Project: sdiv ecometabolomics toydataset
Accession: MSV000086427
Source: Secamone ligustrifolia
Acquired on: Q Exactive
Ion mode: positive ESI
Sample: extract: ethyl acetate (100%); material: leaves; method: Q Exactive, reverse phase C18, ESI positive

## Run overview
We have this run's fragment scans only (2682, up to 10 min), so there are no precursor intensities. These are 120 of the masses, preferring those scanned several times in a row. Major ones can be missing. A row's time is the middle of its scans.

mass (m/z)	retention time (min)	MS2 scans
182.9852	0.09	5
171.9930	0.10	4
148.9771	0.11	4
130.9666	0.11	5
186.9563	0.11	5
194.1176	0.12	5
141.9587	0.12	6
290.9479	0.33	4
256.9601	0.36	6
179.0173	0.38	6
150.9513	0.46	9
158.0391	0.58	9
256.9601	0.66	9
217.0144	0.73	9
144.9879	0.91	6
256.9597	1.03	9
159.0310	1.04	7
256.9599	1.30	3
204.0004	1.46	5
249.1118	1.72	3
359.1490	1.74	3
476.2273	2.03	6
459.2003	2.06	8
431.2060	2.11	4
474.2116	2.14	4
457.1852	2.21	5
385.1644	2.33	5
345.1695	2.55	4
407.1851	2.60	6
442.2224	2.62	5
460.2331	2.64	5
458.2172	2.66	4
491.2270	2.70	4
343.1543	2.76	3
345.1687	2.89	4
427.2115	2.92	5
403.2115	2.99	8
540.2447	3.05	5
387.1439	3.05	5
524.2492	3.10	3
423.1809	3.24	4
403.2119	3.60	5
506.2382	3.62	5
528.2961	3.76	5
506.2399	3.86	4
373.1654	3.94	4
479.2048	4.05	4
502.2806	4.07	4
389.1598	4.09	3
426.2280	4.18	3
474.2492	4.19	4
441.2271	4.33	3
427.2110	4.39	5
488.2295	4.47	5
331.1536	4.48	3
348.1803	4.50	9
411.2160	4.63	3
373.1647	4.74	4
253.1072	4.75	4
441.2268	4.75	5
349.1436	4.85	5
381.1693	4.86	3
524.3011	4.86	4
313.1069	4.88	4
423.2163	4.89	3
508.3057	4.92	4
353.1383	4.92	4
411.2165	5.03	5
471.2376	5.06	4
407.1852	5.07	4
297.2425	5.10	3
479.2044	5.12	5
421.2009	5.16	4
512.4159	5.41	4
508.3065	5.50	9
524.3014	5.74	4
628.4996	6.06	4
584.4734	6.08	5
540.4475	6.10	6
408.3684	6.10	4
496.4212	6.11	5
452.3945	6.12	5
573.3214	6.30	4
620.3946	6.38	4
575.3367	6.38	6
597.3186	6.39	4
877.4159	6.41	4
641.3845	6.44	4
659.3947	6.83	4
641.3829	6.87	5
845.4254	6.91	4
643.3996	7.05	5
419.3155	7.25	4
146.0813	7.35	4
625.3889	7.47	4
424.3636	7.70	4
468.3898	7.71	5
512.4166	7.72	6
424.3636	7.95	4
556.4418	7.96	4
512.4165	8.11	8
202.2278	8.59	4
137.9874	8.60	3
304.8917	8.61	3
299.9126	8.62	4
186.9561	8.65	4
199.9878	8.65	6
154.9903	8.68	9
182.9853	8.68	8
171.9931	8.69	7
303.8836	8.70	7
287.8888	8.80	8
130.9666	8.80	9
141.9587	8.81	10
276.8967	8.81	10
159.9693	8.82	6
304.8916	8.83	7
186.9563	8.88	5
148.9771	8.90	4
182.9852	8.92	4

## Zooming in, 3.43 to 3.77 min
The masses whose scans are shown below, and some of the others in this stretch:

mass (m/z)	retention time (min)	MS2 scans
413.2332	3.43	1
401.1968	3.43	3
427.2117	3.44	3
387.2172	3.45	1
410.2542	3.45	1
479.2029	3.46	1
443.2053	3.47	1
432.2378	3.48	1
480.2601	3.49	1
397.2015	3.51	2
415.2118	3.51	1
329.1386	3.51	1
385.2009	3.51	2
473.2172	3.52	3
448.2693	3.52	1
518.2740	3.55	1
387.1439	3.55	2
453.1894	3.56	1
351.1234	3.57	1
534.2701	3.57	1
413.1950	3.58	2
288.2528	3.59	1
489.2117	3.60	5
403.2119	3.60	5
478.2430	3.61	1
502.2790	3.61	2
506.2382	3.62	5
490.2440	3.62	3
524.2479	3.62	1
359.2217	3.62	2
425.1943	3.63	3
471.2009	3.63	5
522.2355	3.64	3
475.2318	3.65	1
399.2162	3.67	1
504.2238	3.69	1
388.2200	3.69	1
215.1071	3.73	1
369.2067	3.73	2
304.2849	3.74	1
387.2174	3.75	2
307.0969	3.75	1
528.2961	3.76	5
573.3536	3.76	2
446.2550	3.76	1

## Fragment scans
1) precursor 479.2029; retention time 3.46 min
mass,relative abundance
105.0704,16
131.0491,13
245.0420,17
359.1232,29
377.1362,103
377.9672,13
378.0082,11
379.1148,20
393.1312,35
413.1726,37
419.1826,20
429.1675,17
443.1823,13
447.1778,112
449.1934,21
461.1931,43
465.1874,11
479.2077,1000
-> Best ion formula, uncertain: C26H32NaO7+. This ion alone may not settle the call.
Assigned peaks: 105.0704 C8H9+; 131.0491 C9H7O+; 377.1362 C21H22NaO5+; 393.1312 C21H22NaO6+ (C5H10O lost); 447.1778 C25H28NaO6+ (CH4O lost); 449.1934 C25H30NaO6+ (CH2O lost); 479.2077 C26H32NaO7+ precursor

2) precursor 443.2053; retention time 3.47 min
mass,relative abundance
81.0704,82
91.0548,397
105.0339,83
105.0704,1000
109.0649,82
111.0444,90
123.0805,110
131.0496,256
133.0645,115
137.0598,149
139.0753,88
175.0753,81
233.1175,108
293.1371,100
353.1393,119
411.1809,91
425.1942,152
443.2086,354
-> Low-mass fragments fit 111.0444 C6H7O2+, 105.0704 C8H9+, 91.0548 C7H7+, 81.0704 C6H9+. Possible markers: 91.0548 (benzyl or tropylium). Ranked ion formulas (unconfirmed): C23H32NaO7+, score 0.26.

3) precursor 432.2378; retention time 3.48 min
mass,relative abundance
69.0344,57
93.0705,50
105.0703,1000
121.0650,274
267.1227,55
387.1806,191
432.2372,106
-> Best ion formula, uncertain: C24H34NO6+.
Assigned peaks: 69.0344 C4H5O+; 93.0705 C7H9+; 105.0703 C8H9+; 121.0650 C8H9O+; 267.1227 C14H19O5+; 387.1806 C22H27O6+ (C2H7N lost); 432.2372 C24H34NO6+ precursor

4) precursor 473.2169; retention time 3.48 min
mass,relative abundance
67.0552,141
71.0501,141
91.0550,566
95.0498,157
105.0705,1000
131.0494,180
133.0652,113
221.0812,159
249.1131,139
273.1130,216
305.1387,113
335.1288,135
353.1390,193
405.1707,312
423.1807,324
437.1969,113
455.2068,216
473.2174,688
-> Composition C26H33O8+; not identified further.
Assigned peaks: 67.0552 C5H7+; 71.0501 C4H7O+; 91.0550 C7H7+; 95.0498 C6H7O+; 105.0705 C8H9+; 131.0494 C9H7O+; 133.0652 C9H9O+; 221.0812 C12H13O4+; 249.1131 C14H17O4+; 273.1130 C16H17O4+; 305.1387 C17H21O5+; 353.1390 C21H21O5+; 405.1707 C25H25O5+; 423.1807 C25H27O6+; 437.1969 C26H29O6+ (2 H2O lost); 455.2068 C26H31O7+ (H2O lost); 473.2174 C26H33O8+ precursor

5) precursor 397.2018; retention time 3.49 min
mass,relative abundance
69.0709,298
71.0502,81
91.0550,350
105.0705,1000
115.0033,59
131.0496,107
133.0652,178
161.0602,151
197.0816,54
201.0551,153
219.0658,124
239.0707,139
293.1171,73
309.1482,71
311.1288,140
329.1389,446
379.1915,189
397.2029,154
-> Composition C24H29O5+; not identified further.
Assigned peaks: 69.0709 C5H9+; 71.0502 C4H7O+; 91.0550 C7H7+; 105.0705 C8H9+; 115.0033 C4H3O4+; 131.0496 C9H7O+; 133.0652 C9H9O+; 161.0602 C10H9O2+; 197.0816 C10H13O4+; 201.0551 C12H9O3+; 219.0658 C12H11O4+; 239.0707 C15H11O3+; 311.1288 C19H19O4+ (C5H10O lost); 329.1389 C19H21O5+ (C5H8 lost); 379.1915 C24H27O4+ (H2O lost); 397.2029 C24H29O5+ precursor

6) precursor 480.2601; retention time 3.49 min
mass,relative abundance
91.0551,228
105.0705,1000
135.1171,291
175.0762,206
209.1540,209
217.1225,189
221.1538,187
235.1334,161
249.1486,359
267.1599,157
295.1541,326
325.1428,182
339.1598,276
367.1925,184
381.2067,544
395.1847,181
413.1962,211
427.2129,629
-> Ranked ion formulas (unconfirmed): C25H38NO8+, score 0.53. Under C25H38NO8+: assigned ions: 427.2129 C25H31O6+, 413.1962 C24H29O6+, 381.2067 C24H29O4+, 367.1925 C23H27O4+, 295.1541 C16H23O5+, 267.1599 C15H23O4+, 249.1486 C15H21O3+, 235.1334 C14H19O3+, 221.1538 C14H21O2+, 217.1225 C14H17O2+, 209.1540 C13H21O2+, 175.0762 C11H11O2+, 135.1171 C10H15+, 105.0705 C8H9+, 91.0551 C7H7+.

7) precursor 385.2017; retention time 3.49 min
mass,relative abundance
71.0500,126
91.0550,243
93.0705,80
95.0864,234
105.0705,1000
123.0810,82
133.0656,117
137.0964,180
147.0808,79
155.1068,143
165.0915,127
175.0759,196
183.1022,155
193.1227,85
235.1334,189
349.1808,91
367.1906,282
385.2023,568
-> Composition C23H29O5+; not identified further.
Assigned peaks: 71.0500 C4H7O+; 91.0550 C7H7+; 93.0705 C7H9+; 95.0864 C7H11+; 105.0705 C8H9+; 123.0810 C8H11O+; 133.0656 C9H9O+; 137.0964 C9H13O+; 147.0808 C10H11O+; 155.1068 C9H15O2+; 165.0915 C10H13O2+; 175.0759 C11H11O2+; 183.1022 C10H15O3+; 193.1227 C12H17O2+; 235.1334 C14H19O3+; 349.1808 C23H25O3+ (2 H2O lost); 367.1906 C23H27O4+ (H2O lost); 385.2023 C23H29O5+ precursor

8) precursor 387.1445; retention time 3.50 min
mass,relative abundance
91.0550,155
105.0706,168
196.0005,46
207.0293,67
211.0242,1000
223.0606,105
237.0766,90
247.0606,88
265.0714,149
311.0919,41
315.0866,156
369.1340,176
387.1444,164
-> Composition C21H23O7+; not identified further.
Assigned peaks: 91.0550 C7H7+; 105.0706 C8H9+; 207.0293 C10H7O5+; 211.0242 C9H7O6+; 223.0606 C11H11O5+; 237.0766 C12H13O5+; 247.0606 C13H11O5+; 265.0714 C13H13O6+; 311.0919 C18H15O5+ (C3H8O2 lost); 315.0866 C17H15O6+ (C4H8O lost); 369.1340 C21H21O6+ (H2O lost); 387.1444 C21H23O7+ precursor

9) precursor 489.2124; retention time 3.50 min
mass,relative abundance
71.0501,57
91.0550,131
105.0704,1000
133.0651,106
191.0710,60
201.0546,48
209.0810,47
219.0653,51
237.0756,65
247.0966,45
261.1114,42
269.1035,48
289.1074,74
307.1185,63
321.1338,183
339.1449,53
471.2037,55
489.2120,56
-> Composition C26H33O9+; not identified further.
Assigned peaks: 71.0501 C4H7O+; 91.0550 C7H7+; 105.0704 C8H9+; 133.0651 C9H9O+; 191.0710 C11H11O3+; 201.0546 C12H9O3+; 209.0810 C11H13O4+; 219.0653 C12H11O4+; 247.0966 C14H15O4+; 269.1035 C13H17O6+; 289.1074 C16H17O5+; 307.1185 C16H19O6+; 321.1338 C17H21O6+; 339.1449 C17H23O7+; 471.2037 C26H31O8+ (H2O lost); 489.2120 C26H33O9+ precursor

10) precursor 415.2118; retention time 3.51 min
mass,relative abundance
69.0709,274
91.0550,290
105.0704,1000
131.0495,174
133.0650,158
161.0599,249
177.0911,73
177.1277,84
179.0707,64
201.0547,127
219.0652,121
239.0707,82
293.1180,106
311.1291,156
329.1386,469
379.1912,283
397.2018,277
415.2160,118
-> Composition C24H31O6+; not identified further.
Assigned peaks: 69.0709 C5H9+; 91.0550 C7H7+; 105.0704 C8H9+; 131.0495 C9H7O+; 133.0650 C9H9O+; 161.0599 C10H9O2+; 177.0911 C11H13O2+; 177.1277 C12H17O+; 179.0707 C10H11O3+; 201.0547 C12H9O3+; 219.0652 C12H11O4+; 239.0707 C15H11O3+; 311.1291 C19H19O4+; 329.1386 C19H21O5+ (C5H10O lost); 379.1912 C24H27O4+ (2 H2O lost); 397.2018 C24H29O5+ (H2O lost); 415.2160 C24H31O6+ precursor

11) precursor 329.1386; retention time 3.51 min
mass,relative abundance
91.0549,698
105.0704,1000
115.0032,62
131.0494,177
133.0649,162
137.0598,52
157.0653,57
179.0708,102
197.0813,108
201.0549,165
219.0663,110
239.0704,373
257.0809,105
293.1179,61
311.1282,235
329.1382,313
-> Composition C19H21O5+; not identified further.
Assigned peaks: 91.0549 C7H7+; 105.0704 C8H9+; 115.0032 C4H3O4+; 131.0494 C9H7O+; 133.0649 C9H9O+; 137.0598 C8H9O2+; 157.0653 C11H9O+; 179.0708 C10H11O3+; 197.0813 C10H13O4+; 201.0549 C12H9O3+; 219.0663 C12H11O4+; 239.0704 C15H11O3+ (C4H10O2 lost); 257.0809 C15H13O4+ (C4H8O lost); 293.1179 C19H17O3+ (2 H2O lost); 311.1282 C19H19O4+ (H2O lost); 329.1382 C19H21O5+ precursor

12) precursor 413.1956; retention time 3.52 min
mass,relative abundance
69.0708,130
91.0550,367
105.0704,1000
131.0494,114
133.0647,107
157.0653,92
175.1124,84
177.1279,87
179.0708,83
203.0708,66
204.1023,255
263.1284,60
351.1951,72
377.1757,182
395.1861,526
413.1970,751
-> Composition C24H29O6+; not identified further. May be an in-source fragment.
Assigned peaks: 69.0708 C5H9+; 91.0550 C7H7+; 105.0704 C8H9+; 131.0494 C9H7O+; 133.0647 C9H9O+; 157.0653 C11H9O+; 175.1124 C12H15O+; 177.1279 C12H17O+; 179.0708 C10H11O3+; 203.0708 C12H11O3+; 263.1284 C15H19O4+; 377.1757 C24H25O4+ (2 H2O lost); 395.1861 C24H27O5+ (H2O lost); 413.1970 C24H29O6+ precursor

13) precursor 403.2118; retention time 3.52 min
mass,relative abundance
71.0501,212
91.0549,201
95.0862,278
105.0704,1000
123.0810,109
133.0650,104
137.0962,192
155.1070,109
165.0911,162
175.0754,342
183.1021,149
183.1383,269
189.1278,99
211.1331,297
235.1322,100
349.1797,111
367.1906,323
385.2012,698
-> Composition C23H31O6+; not identified further.
Assigned peaks: 71.0501 C4H7O+; 91.0549 C7H7+; 95.0862 C7H11+; 105.0704 C8H9+; 123.0810 C8H11O+; 133.0650 C9H9O+; 137.0962 C9H13O+; 155.1070 C9H15O2+; 165.0911 C10H13O2+; 175.0754 C11H11O2+; 183.1021 C10H15O3+; 183.1383 C11H19O2+; 189.1278 C13H17O+; 211.1331 C12H19O3+; 367.1906 C23H27O4+ (2 H2O lost); 385.2012 C23H29O5+ (H2O lost)

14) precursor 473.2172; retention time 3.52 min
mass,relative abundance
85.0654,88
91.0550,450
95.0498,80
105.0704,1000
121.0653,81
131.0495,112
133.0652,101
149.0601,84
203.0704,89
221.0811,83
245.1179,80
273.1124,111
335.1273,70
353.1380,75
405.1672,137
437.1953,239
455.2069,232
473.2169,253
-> Composition C26H33O8+; not identified further.
Assigned peaks: 85.0654 C5H9O+; 91.0550 C7H7+; 95.0498 C6H7O+; 105.0704 C8H9+; 121.0653 C8H9O+; 131.0495 C9H7O+; 133.0652 C9H9O+; 149.0601 C9H9O2+; 203.0704 C12H11O3+; 221.0811 C12H13O4+; 245.1179 C15H17O3+; 273.1124 C16H17O4+; 455.2069 C26H31O7+ (H2O lost); 473.2169 C26H33O8+ precursor

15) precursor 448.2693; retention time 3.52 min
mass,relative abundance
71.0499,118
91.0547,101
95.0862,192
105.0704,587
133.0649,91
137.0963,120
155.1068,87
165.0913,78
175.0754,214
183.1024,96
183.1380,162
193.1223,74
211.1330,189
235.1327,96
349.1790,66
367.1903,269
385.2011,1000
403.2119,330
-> Best ion formula, uncertain: C25H38NO6+.
Assigned peaks: 71.0499 C4H7O+; 91.0547 C7H7+; 95.0862 C7H11+; 105.0704 C8H9+; 133.0649 C9H9O+; 137.0963 C9H13O+; 155.1068 C9H15O2+; 165.0913 C10H13O2+; 175.0754 C11H11O2+; 183.1024 C10H15O3+; 183.1380 C11H19O2+; 193.1223 C12H17O2+; 211.1330 C12H19O3+; 385.2011 C23H29O5+; 403.2119 C23H31O6+ (C2H7N lost)

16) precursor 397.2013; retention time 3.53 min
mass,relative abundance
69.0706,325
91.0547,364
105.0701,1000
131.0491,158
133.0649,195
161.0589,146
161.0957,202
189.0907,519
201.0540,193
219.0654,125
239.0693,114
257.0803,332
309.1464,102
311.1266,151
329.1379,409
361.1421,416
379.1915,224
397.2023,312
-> Composition C24H29O5+; not identified further. This ion alone may not settle the call.

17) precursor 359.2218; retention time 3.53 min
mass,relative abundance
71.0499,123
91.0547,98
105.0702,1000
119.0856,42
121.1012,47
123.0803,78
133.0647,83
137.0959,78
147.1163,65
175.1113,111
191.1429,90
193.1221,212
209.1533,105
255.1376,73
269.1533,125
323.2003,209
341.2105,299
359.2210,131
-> Composition C22H31O4+; not identified further.
Assigned peaks: 71.0499 C4H7O+; 91.0547 C7H7+; 105.0702 C8H9+; 119.0856 C9H11+; 121.1012 C9H13+; 123.0803 C8H11O+; 133.0647 C9H9O+; 137.0959 C9H13O+; 191.1429 C13H19O+; 193.1221 C12H17O2+; 359.2210 C22H31O4+ precursor

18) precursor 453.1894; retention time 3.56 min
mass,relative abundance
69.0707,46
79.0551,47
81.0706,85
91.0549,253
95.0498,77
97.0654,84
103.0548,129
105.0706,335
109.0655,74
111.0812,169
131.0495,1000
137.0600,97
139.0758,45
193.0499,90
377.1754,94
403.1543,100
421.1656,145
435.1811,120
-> Best ion formula, uncertain: C26H29O7+. This ion alone may not settle the call.
Assigned peaks: 69.0707 C5H9+; 79.0551 C6H7+; 81.0706 C6H9+; 91.0549 C7H7+; 95.0498 C6H7O+; 97.0654 C6H9O+; 103.0548 C8H7+; 105.0706 C8H9+; 109.0655 C7H9O+; 111.0812 C7H11O+; 131.0495 C9H7O+; 137.0600 C8H9O2+; 139.0758 C8H11O2+; 193.0499 C10H9O4+; 377.1754 C24H25O4+ (C2H4O3 lost); 403.1543 C25H23O5+; 421.1656 C25H25O6+ (CH4O lost); 435.1811 C26H27O6+ (H2O lost)

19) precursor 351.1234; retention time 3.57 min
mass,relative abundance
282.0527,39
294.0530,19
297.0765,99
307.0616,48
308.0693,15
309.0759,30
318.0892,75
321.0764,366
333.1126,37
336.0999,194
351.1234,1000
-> Composition C21H19O5+; not identified further.
Assigned peaks: 282.0527 C16H10O5+•; 297.0765 C17H13O5+ (C4H6 lost); 307.0616 C18H11O5+ (C3H8 lost); 309.0759 C18H13O5+ (C3H6 lost); 318.0892 C20H14O4+•; 321.0764 C19H13O5+ (C2H6 lost); 333.1126 C21H17O4+ (H2O lost); 336.0999 C20H16O5+•; 351.1234 C21H19O5+ precursor

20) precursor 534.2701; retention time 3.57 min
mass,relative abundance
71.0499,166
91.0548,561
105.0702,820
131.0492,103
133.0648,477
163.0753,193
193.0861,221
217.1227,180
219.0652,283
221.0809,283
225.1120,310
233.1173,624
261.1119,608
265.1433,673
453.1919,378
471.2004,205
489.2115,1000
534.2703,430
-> Best ion formula, uncertain: C28H40NO9+.
Assigned peaks: 71.0499 C4H7O+; 91.0548 C7H7+; 105.0702 C8H9+; 131.0492 C9H7O+; 133.0648 C9H9O+; 163.0753 C10H11O2+; 193.0861 C11H13O3+; 217.1227 C14H17O2+; 219.0652 C12H11O4+; 221.0809 C12H13O4+; 233.1173 C14H17O3+; 453.1919 C26H29O7+; 534.2703 C28H40NO9+ precursor

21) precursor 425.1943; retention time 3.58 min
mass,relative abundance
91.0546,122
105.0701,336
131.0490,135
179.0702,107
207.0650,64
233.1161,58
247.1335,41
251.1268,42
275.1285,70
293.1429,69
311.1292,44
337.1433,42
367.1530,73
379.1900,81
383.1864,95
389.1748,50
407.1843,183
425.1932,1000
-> Losses from the precursor: H2O to 407.1843, 2 H2O to 389.1748, C2H2O to 383.1864, CH2O2 to 379.1900. Low-mass fragments fit 105.0701 C8H9+, 91.0546 C7H7+. Possible markers: 91.0546 (benzyl or tropylium).

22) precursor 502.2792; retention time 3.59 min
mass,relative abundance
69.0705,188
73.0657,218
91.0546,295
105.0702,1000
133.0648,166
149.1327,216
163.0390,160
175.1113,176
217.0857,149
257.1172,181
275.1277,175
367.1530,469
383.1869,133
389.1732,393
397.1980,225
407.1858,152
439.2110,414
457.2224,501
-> Losses from the precursor: C2H7N to 457.2224. Low-mass fragments fit 149.1327 C11H17+, 105.0702 C8H9+, 91.0546 C7H7+, 73.0657 C4H9O+, 69.0705 C5H9+. Possible markers: 91.0546 (benzyl or tropylium).

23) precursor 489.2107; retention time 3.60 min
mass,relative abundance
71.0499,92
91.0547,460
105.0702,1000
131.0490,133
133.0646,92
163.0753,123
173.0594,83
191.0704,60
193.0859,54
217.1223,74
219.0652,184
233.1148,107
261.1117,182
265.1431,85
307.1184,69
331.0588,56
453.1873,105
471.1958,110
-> Composition C26H33O9+; not identified further.
Assigned peaks: 71.0499 C4H7O+; 91.0547 C7H7+; 105.0702 C8H9+; 131.0490 C9H7O+; 133.0646 C9H9O+; 163.0753 C10H11O2+; 173.0594 C11H9O2+; 191.0704 C11H11O3+; 193.0859 C11H13O3+; 217.1223 C14H17O2+; 219.0652 C12H11O4+; 307.1184 C16H19O6+

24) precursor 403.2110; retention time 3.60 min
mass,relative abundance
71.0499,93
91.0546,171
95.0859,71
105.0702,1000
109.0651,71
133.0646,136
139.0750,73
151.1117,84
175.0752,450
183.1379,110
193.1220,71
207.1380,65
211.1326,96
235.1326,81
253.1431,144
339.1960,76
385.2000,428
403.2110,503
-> C23H31O6+; most likely C23H30O6 as [M+H]+. No structure assigned.
Assigned peaks: 71.0499 C4H7O+; 91.0546 C7H7+; 95.0859 C7H11+; 105.0702 C8H9+; 109.0651 C7H9O+; 133.0646 C9H9O+; 139.0750 C8H11O2+; 151.1117 C10H15O+; 175.0752 C11H11O2+; 183.1379 C11H19O2+; 207.1380 C13H19O2+; 339.1960 C22H27O3+ (CH2O2 + H2O lost); 403.2110 C23H31O6+ precursor

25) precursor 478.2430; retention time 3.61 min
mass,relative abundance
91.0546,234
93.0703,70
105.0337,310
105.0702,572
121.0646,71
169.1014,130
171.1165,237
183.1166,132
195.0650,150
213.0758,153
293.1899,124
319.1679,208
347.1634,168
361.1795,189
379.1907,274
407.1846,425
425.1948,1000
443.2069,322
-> Best ion formula, uncertain: C25H36NO8+.
Assigned peaks: 91.0546 C7H7+; 93.0703 C7H9+; 105.0337 C7H5O+; 105.0702 C8H9+; 121.0646 C8H9O+; 169.1014 C13H13+; 171.1165 C13H15+; 183.1166 C14H15+; 213.0758 C10H13O5+; 379.1907 C24H27O4+; 443.2069 C25H31O7+ (H2O + NH3 lost)

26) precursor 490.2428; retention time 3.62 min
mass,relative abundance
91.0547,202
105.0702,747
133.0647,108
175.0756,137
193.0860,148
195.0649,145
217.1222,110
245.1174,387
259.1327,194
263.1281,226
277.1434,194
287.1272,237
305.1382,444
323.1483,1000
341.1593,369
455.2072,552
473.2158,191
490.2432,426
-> C26H36NO8+; most likely C26H32O8 as [M+NH4]+. No structure assigned.
Assigned peaks: 91.0547 C7H7+; 105.0702 C8H9+; 133.0647 C9H9O+; 175.0756 C11H11O2+; 193.0860 C11H13O3+; 245.1174 C15H17O3+; 263.1281 C15H19O4+; 277.1434 C16H21O4+; 455.2072 C26H31O7+ (H2O + NH3 lost); 490.2432 C26H36NO8+ precursor

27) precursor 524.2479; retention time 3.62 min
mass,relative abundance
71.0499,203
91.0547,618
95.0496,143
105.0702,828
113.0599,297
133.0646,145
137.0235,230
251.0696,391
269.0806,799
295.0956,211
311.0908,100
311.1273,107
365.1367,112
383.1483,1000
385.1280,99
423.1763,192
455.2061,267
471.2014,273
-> Best ion formula, uncertain: C26H38NO10+. This ion alone may not settle the call.

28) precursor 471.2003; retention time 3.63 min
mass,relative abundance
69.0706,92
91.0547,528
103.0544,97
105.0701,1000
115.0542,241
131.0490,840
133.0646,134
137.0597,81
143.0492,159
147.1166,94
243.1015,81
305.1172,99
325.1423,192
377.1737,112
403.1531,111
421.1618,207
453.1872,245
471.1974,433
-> Composition C26H31O8+; not identified further.
Assigned peaks: 69.0706 C5H9+; 91.0547 C7H7+; 103.0544 C8H7+; 105.0701 C8H9+; 115.0542 C9H7+; 131.0490 C9H7O+; 133.0646 C9H9O+; 137.0597 C8H9O2+; 143.0492 C10H7O+; 147.1166 C11H15+; 305.1172 C20H17O3+

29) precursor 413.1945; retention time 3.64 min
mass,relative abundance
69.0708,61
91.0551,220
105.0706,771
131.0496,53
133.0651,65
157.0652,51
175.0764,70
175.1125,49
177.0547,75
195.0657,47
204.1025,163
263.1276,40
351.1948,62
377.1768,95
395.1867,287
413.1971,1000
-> Best ion formula, uncertain: C24H29O6+. May be an in-source fragment.
Assigned peaks: 69.0708 C5H9+; 91.0551 C7H7+; 105.0706 C8H9+; 131.0496 C9H7O+; 133.0651 C9H9O+; 157.0652 C11H9O+; 175.0764 C11H11O2+; 175.1125 C12H15O+; 177.0547 C10H9O3+; 195.0657 C10H11O4+; 377.1768 C24H25O4+ (2 H2O lost); 395.1867 C24H27O5+ (H2O lost); 413.1971 C24H29O6+ precursor

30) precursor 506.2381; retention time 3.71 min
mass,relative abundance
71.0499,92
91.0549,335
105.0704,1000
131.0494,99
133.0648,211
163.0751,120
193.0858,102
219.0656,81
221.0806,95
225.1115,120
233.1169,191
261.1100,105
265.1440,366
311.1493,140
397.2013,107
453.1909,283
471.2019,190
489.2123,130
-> C26H36NO9+; most likely C26H32O9 as [M+NH4]+. No structure assigned.
Assigned peaks: 71.0499 C4H7O+; 91.0549 C7H7+; 105.0704 C8H9+; 131.0494 C9H7O+; 133.0648 C9H9O+; 163.0751 C10H11O2+; 193.0858 C11H13O3+; 219.0656 C12H11O4+; 265.1440 C15H21O4+; 311.1493 C16H23O6+; 397.2013 C24H29O5+; 453.1909 C26H29O7+ (2 H2O + NH3 lost); 471.2019 C26H31O8+ (H2O + NH3 lost); 489.2123 C26H33O9+ (NH3 lost)

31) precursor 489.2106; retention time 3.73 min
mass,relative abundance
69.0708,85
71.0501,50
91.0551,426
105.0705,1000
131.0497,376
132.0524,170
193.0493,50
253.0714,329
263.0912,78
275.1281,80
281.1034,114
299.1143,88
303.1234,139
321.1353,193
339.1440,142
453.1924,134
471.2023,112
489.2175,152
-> Best ion formula, uncertain: C26H33O9+. A better scan would help confirm this.
Assigned peaks: 69.0708 C5H9+; 71.0501 C4H7O+; 91.0551 C7H7+; 105.0705 C8H9+; 131.0497 C9H7O+; 253.0714 C12H13O6+; 275.1281 C16H19O4+; 281.1034 C14H17O6+; 299.1143 C14H19O7+; 303.1234 C17H19O5+; 321.1353 C17H21O6+; 339.1440 C17H23O7+; 453.1924 C26H29O7+ (2 H2O lost); 471.2023 C26H31O8+ (H2O lost); 489.2175 C26H33O9+ precursor

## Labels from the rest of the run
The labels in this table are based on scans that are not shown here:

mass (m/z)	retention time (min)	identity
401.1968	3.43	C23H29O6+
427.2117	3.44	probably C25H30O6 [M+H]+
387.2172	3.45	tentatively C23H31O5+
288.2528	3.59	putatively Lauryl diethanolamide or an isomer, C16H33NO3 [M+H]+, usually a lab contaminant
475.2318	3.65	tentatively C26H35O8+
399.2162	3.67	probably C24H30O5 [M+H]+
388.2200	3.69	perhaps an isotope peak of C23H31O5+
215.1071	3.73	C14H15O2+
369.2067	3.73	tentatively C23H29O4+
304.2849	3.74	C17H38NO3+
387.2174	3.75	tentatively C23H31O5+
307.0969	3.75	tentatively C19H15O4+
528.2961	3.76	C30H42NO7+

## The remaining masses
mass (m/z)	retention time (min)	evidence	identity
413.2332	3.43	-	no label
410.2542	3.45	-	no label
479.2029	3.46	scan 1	tentatively C26H32NaO7+
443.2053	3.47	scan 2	no label
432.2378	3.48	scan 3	tentatively C24H34NO6+
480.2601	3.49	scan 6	no label
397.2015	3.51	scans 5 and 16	C24H29O5+
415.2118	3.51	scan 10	C24H31O6+
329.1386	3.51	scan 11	C19H21O5+
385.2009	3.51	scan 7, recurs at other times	C23H29O5+ (perhaps background, or a peak's tail)
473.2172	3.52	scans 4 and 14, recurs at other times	C26H33O8+ (perhaps background, or a peak's tail)
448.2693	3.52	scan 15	tentatively C25H38NO6+
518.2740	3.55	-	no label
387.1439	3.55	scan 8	C21H23O7+
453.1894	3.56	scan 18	tentatively C26H29O7+
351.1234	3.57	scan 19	C21H19O5+
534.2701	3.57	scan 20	tentatively C28H40NO9+
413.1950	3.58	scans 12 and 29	probably C24H29O6+
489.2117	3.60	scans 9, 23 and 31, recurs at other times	C26H33O9+ (perhaps background, or a peak's tail)
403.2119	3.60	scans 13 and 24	probably C23H30O6 [M+H]+
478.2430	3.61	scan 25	tentatively C25H36NO8+
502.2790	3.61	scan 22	no label
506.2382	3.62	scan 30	probably C26H32O9 [M+NH4]+
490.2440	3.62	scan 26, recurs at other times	probably C26H32O8 [M+NH4]+ (perhaps background, or a peak's tail)
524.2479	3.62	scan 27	tentatively C26H38NO10+
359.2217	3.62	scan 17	C22H31O4+
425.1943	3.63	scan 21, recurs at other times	no label (perhaps background, or a peak's tail)
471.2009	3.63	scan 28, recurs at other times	C26H31O8+ (perhaps background, or a peak's tail)
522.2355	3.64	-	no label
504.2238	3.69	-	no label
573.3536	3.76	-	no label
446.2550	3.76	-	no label